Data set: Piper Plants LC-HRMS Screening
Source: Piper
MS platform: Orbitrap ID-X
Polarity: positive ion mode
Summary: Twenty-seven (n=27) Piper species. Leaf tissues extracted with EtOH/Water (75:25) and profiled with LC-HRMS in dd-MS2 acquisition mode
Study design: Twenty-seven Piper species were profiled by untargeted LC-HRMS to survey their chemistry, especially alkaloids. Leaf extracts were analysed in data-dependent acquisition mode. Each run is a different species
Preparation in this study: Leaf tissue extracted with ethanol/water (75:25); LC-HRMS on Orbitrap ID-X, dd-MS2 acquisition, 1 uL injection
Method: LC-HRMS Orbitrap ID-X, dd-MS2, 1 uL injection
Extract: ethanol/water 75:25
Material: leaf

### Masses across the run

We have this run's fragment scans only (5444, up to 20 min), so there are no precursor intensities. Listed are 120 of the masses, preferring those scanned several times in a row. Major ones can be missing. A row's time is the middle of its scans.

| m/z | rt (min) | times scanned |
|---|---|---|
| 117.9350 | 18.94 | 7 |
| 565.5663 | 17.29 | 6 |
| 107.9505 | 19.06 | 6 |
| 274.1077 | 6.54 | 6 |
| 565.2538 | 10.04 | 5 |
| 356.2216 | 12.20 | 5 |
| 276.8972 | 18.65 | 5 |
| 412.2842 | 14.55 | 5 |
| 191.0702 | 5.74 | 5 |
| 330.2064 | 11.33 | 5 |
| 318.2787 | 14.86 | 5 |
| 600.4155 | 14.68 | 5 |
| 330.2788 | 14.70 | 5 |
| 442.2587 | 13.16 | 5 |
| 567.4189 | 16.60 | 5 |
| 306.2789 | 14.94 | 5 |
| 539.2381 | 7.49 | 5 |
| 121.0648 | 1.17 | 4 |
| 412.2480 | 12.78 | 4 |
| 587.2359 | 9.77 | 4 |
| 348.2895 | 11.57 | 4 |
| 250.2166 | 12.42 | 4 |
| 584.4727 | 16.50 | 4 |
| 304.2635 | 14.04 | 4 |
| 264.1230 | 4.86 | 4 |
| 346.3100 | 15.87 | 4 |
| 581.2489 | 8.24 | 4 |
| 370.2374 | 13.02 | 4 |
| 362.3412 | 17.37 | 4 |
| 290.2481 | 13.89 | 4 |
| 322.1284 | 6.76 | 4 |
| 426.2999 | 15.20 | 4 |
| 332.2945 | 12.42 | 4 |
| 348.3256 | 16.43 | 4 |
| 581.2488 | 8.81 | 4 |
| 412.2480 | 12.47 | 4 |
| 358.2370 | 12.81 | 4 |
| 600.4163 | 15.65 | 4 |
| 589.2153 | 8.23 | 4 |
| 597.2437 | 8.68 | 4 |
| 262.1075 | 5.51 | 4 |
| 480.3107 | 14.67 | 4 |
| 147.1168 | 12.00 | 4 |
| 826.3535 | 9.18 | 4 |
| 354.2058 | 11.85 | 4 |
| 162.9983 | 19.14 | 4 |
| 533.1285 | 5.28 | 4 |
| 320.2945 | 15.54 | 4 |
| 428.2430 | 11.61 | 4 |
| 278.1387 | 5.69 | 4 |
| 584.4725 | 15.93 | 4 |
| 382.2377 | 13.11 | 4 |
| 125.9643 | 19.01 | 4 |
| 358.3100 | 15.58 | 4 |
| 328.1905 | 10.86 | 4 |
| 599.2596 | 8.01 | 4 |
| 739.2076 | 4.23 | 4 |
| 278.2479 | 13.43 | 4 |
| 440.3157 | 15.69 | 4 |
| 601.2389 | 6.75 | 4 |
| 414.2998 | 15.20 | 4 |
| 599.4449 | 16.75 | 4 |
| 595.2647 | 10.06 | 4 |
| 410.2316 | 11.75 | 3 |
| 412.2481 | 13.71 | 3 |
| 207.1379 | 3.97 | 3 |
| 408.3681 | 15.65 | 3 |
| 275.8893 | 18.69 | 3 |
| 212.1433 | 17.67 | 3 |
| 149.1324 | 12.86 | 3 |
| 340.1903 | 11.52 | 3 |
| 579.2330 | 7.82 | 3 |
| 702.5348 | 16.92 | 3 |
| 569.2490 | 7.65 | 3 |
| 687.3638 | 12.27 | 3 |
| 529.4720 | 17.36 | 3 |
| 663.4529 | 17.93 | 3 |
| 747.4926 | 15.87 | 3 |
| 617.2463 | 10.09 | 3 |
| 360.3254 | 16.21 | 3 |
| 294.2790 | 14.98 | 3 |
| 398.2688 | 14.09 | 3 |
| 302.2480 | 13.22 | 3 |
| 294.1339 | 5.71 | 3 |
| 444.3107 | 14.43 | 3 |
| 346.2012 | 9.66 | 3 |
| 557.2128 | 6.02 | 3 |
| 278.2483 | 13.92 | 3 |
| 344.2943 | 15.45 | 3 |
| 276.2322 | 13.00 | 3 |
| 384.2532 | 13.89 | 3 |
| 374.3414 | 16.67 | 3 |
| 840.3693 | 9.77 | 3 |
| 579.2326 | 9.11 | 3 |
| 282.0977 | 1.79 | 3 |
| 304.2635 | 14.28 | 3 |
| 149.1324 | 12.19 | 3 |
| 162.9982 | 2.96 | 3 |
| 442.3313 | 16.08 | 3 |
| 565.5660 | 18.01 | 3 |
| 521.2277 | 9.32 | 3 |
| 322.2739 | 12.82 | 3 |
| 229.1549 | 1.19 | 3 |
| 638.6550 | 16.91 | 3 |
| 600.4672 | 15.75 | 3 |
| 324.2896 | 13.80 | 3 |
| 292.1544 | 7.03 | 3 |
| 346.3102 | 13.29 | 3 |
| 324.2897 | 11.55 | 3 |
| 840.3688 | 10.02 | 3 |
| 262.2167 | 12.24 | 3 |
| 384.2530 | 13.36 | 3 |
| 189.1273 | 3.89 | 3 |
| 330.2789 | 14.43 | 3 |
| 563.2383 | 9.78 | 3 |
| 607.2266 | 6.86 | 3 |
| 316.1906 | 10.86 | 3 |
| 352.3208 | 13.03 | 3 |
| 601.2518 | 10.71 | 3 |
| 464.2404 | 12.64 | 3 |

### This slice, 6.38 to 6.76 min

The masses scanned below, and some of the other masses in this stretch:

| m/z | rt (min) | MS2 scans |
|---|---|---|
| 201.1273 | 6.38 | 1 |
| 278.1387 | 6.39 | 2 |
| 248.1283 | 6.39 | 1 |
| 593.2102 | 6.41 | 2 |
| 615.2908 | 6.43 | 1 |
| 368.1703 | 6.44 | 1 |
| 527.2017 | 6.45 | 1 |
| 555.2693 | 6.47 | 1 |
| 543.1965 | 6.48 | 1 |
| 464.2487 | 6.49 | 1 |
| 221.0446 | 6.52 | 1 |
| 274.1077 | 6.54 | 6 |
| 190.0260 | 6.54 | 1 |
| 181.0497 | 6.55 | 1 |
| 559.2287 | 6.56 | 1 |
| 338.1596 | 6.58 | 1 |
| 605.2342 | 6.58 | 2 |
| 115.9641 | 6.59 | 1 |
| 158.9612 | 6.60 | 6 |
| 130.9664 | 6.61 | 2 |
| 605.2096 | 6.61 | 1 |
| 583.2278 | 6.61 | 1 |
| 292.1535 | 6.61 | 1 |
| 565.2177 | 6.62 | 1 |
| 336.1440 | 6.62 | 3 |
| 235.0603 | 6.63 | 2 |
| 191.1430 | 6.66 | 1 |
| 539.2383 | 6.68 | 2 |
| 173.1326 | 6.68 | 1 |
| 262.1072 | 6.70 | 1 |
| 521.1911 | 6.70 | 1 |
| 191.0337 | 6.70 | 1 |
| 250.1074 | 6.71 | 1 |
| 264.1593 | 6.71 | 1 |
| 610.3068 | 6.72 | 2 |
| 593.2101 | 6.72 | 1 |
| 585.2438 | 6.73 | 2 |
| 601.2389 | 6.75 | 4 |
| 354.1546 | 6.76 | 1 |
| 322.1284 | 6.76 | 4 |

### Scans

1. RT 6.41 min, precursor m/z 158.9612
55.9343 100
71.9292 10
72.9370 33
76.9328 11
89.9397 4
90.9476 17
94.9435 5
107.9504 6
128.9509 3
Reads as inorganic or metal-containing ion. (p = 0.80)

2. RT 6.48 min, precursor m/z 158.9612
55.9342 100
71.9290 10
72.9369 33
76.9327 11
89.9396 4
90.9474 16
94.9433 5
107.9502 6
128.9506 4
Reads as inorganic or metal-containing ion. (p = 0.80)

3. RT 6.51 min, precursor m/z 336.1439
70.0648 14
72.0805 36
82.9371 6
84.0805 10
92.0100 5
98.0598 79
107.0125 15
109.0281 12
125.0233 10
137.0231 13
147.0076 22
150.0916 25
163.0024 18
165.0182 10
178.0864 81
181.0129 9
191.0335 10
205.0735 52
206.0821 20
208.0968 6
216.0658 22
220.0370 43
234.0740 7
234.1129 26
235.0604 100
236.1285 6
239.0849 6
Ion formula probably C17H22NO6+. (p = 0.59).
Assigned peaks: 70.0648: C4H8N+; 72.0805: C4H10N+; 84.0805: C5H10N+; 98.0598: C5H8NO+; 109.0281: C6H5O2+; 125.0233: C6H5O3+; 137.0231: C7H5O3+; 150.0916: C9H12NO+; 165.0182: C8H5O4+; 178.0864: C10H12NO2+; 181.0129: C8H5O5+; 191.0335: C10H7O4+; 205.0735: C11H11NO3+•; 208.0968: C11H14NO3+; 216.0658: C12H10NO3+; 220.0370: C11H8O5+•; 234.1129: C13H16NO3+; 235.0604: C12H11O5+; 236.1285: C13H18NO3+

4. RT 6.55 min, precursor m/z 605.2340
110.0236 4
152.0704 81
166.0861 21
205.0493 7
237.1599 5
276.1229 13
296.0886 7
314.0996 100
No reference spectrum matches. Formula candidates: C29H37N2O12+, score 0.33. By mass alone: 166.0861 C9H12NO2+, 152.0704 C8H10NO2+.

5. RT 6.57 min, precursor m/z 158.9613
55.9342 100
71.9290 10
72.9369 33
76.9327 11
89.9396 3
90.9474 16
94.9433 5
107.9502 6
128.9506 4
Reads as salt cluster ion. (p = 0.80)

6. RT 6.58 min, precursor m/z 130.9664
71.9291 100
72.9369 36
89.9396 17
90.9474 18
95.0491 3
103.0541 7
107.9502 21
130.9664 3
Reads as inorganic or metal-containing ion. (p = 0.80)

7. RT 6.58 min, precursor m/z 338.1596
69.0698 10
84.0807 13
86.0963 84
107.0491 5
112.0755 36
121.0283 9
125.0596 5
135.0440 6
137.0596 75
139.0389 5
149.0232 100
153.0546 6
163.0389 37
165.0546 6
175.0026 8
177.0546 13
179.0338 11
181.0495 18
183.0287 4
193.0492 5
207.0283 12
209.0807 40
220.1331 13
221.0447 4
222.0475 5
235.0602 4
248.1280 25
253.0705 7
Composition C17H24NO6+; not identified further. (p = 0.99).
Assigned peaks: 69.0698: C5H9+; 84.0807: C5H10N+; 86.0963: C5H12N+; 107.0491: C7H7O+; 112.0755: C6H10NO+; 121.0283: C7H5O2+; 125.0596: C7H9O2+; 135.0440: C8H7O2+; 137.0596: C8H9O2+; 139.0389: C7H7O3+; 149.0232: C8H5O3+; 153.0546: C8H9O3+; 163.0389: C9H7O3+; 165.0546: C9H9O3+; 177.0546: C10H9O3+; 179.0338: C9H7O4+; 181.0495: C9H9O4+; 183.0287: C8H7O5+; 193.0492: C10H9O4+; 207.0283: C10H7O5+; 209.0807: C11H13O4+; 220.1331: C13H18NO2+; 221.0447: C11H9O5+; 235.0602: C12H11O5+; 248.1280: C14H18NO3+ loss of C3H6O3; 253.0705: C12H13O6+ loss of C5H11N

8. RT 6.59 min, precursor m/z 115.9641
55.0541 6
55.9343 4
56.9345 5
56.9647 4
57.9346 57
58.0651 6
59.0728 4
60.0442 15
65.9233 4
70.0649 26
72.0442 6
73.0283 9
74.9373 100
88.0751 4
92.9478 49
Probably not a sample metabolite as such: nickel adduct ion, NiC2H4NO+. (p = 0.86)

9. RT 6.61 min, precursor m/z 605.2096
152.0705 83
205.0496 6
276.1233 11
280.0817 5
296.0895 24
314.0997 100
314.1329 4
Likely formula C15H17NO5 ([2M+Na]+, ion C30H34N2NaO10+). This ion alone may not settle the call. (p = 0.83).
Assigned peaks: 152.0705: C8H10NO2+; 205.0496: C11H9O4+; 276.1233: C15H18NO4+; 280.0817: C13H14NO6+; 296.0895: C15H15NNaO4+; 314.0997: C15H17NNaO5+

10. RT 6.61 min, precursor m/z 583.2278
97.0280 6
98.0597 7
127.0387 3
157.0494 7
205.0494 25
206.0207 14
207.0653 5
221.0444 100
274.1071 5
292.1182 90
Elutes with scan 9, and together they fit one molecule, C15H17NO5, as [2M+Na]+ there and [2M+H]+ here. So this ion is probably C30H35N2O10+.
Assigned peaks: 97.0280: C5H5O2+; 98.0597: C5H8NO+; 157.0494: C7H9O4+; 205.0494: C11H9O4+; 206.0207: C10H6O5+•; 207.0653: C11H11O4+; 221.0444: C11H9O5+; 274.1071: C15H16NO4+; 292.1182: C15H18NO5+

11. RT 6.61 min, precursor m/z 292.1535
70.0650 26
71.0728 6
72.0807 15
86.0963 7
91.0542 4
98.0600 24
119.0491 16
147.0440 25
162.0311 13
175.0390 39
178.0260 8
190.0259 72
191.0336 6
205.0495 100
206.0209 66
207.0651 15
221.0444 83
Tentatively COc1cc(C=CC(=O)N2CCCCC2)cc(OC)c1O (C16H21NO4, [M+H]+). A better scan would help confirm this. (p = 0.58).
Possible structures for C16H21NO4 [M+H]+ (probability): 0.58 COc1cc(C=CC(=O)N2CCCCC2)cc(OC)c1O; 0.42 something else
Assigned peaks: 70.0650: C4H8N+; 72.0807: C4H10N+; 86.0963: C5H12N+; 98.0600: C5H8NO+; 119.0491: C8H7O+; 147.0440: C9H7O2+; 162.0311: C9H6O3+•; 175.0390: C10H7O3+; 190.0259: C10H6O4+•; 191.0336: C10H7O4+; 205.0495: C11H9O4+ loss of C5H13N; 207.0651: C11H11O4+ loss of C5H11N

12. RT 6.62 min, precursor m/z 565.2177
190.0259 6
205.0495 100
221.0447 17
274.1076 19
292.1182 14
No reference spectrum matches. Formula candidates: C30H33N2O9+, score 0.29.

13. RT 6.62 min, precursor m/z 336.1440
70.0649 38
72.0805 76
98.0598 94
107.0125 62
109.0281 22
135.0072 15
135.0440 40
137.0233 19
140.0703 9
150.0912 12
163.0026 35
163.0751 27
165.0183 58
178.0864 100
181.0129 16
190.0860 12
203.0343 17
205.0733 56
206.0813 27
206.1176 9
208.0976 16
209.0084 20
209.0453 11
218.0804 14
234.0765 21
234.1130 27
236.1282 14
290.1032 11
Likely formula C17H21NO6 ([M+H]+, ion C17H22NO6+). (p = 0.73).
Assigned peaks: 70.0649: C4H8N+; 72.0805: C4H10N+; 98.0598: C5H8NO+; 109.0281: C6H5O2+; 135.0440: C8H7O2+; 137.0233: C7H5O3+; 140.0703: C7H10NO2+; 150.0912: C9H12NO+; 163.0751: C10H11O2+; 165.0183: C8H5O4+; 178.0864: C10H12NO2+; 181.0129: C8H5O5+; 190.0860: C11H12NO2+; 203.0343: C11H7O4+; 205.0733: C11H11NO3+•; 206.0813: C11H12NO3+; 206.1176: C12H16NO2+; 209.0084: C9H5O6+; 218.0804: C12H12NO3+; 234.0765: C12H12NO4+; 236.1282: C13H18NO3+

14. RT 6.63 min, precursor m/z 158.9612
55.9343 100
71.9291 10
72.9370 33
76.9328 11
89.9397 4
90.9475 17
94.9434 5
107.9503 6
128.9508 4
Reads as inorganic or metal-containing ion. (p = 0.80)

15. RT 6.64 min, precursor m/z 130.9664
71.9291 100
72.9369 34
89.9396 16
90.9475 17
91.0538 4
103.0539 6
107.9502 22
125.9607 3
Reads as inorganic or metal-containing ion. (p = 0.80)

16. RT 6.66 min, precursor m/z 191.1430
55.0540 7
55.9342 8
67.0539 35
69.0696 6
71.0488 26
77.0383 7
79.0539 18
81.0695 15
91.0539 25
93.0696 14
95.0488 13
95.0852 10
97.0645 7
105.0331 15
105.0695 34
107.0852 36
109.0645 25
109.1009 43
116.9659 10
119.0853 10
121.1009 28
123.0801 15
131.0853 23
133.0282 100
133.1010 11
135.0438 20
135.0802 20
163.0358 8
Ion formula probably C13H19O+. (p = 0.89).
Assigned peaks: 55.0540: C4H7+; 67.0539: C5H7+; 69.0696: C5H9+; 71.0488: C4H7O+; 77.0383: C6H5+; 79.0539: C6H7+; 81.0695: C6H9+; 91.0539: C7H7+; 93.0696: C7H9+ loss of C6H10O; 95.0488: C6H7O+ loss of C7H12; 95.0852: C7H11+ loss of C6H8O; 97.0645: C6H9O+ loss of C7H10; 105.0331: C7H5O+ loss of C6H14; 105.0695: C8H9+ loss of C5H10O; 107.0852: C8H11+ loss of C5H8O; 109.0645: C7H9O+ loss of C6H10; 109.1009: C8H13+ loss of C5H6O; 119.0853: C9H11+ loss of C4H8O; 121.1009: C9H13+ loss of C4H6O; 123.0801: C8H11O+ loss of C5H8; 131.0853: C10H11+ loss of C3H8O; 133.1010: C10H13+ loss of C3H6O; 135.0802: C9H11O+ loss of C4H8

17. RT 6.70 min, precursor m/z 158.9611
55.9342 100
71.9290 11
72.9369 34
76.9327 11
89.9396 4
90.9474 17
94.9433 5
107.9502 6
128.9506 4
Reads as inorganic or metal-containing ion. (p = 0.80)

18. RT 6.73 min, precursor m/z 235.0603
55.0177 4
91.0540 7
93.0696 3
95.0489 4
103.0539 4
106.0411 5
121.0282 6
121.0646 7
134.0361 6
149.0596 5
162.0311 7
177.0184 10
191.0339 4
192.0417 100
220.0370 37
Composition C12H11O5+; not identified further. (p = 0.99).
Assigned peaks: 91.0540: C7H7+; 121.0282: C7H5O2+; 121.0646: C8H9O+; 149.0596: C9H9O2+ loss of C3H2O3; 177.0184: C9H5O4+ loss of C3H6O; 191.0339: C10H7O4+ loss of C2H4O; 192.0417: C10H8O4+•; 220.0370: C11H8O5+•

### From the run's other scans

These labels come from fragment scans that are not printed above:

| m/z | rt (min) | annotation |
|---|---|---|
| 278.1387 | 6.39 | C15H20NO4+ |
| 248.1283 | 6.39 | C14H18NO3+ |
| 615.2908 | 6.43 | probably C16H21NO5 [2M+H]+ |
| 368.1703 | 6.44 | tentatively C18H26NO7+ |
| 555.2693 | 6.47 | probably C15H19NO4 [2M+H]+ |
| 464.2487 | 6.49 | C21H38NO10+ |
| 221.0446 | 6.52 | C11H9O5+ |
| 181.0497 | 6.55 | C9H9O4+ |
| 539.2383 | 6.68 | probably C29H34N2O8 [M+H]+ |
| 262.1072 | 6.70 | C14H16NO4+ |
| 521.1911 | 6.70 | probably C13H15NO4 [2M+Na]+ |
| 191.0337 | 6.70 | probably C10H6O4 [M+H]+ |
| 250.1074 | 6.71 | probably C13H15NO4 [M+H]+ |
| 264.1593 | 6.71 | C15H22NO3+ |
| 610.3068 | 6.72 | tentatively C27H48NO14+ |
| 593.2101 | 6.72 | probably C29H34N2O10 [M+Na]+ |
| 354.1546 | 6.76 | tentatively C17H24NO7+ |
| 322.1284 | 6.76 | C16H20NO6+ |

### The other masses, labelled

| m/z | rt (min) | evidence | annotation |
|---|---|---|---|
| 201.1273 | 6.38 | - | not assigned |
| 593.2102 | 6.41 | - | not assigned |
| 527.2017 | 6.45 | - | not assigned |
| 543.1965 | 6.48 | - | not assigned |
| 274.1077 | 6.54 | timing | probably [M+H-H2O]+ of the molecule that gives 605.2096 (C15H17NO5) |
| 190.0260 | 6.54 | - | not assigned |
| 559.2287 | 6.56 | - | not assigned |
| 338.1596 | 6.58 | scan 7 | C17H24NO6+ |
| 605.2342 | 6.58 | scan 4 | not assigned |
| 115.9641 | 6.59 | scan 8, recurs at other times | probably a nickel adduct ion (perhaps background, or a peak's tail) |
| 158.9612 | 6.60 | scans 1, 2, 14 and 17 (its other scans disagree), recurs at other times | probably an inorganic or metal-containing ion (perhaps background, or a peak's tail) |
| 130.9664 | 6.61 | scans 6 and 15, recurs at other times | probably an inorganic or metal-containing ion (perhaps background, or a peak's tail) |
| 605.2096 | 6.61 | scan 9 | probably C15H17NO5 [2M+Na]+ |
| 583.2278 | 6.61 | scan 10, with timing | probably [2M+H]+ of the molecule that gives 605.2096 (C15H17NO5) |
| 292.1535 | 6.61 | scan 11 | tentatively COc1cc(C=CC(=O)N2CCCCC2)cc(OC)c1O, C16H21NO4 [M+H]+ |
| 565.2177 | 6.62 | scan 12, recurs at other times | not assigned (perhaps background, or a peak's tail) |
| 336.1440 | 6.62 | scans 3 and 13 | probably C17H21NO6 [M+H]+ |
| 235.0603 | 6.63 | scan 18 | C12H11O5+ |
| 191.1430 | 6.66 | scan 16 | tentatively C13H19O+ |
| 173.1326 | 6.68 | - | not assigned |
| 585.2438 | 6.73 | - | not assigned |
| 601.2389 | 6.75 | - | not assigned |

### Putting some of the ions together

- At 6.61 min, 3 masses probably come from one molecule, C15H17NO5: 605.2096 [2M+Na]+, 274.1077 [M+H-H2O]+ and 583.2278 [2M+H]+.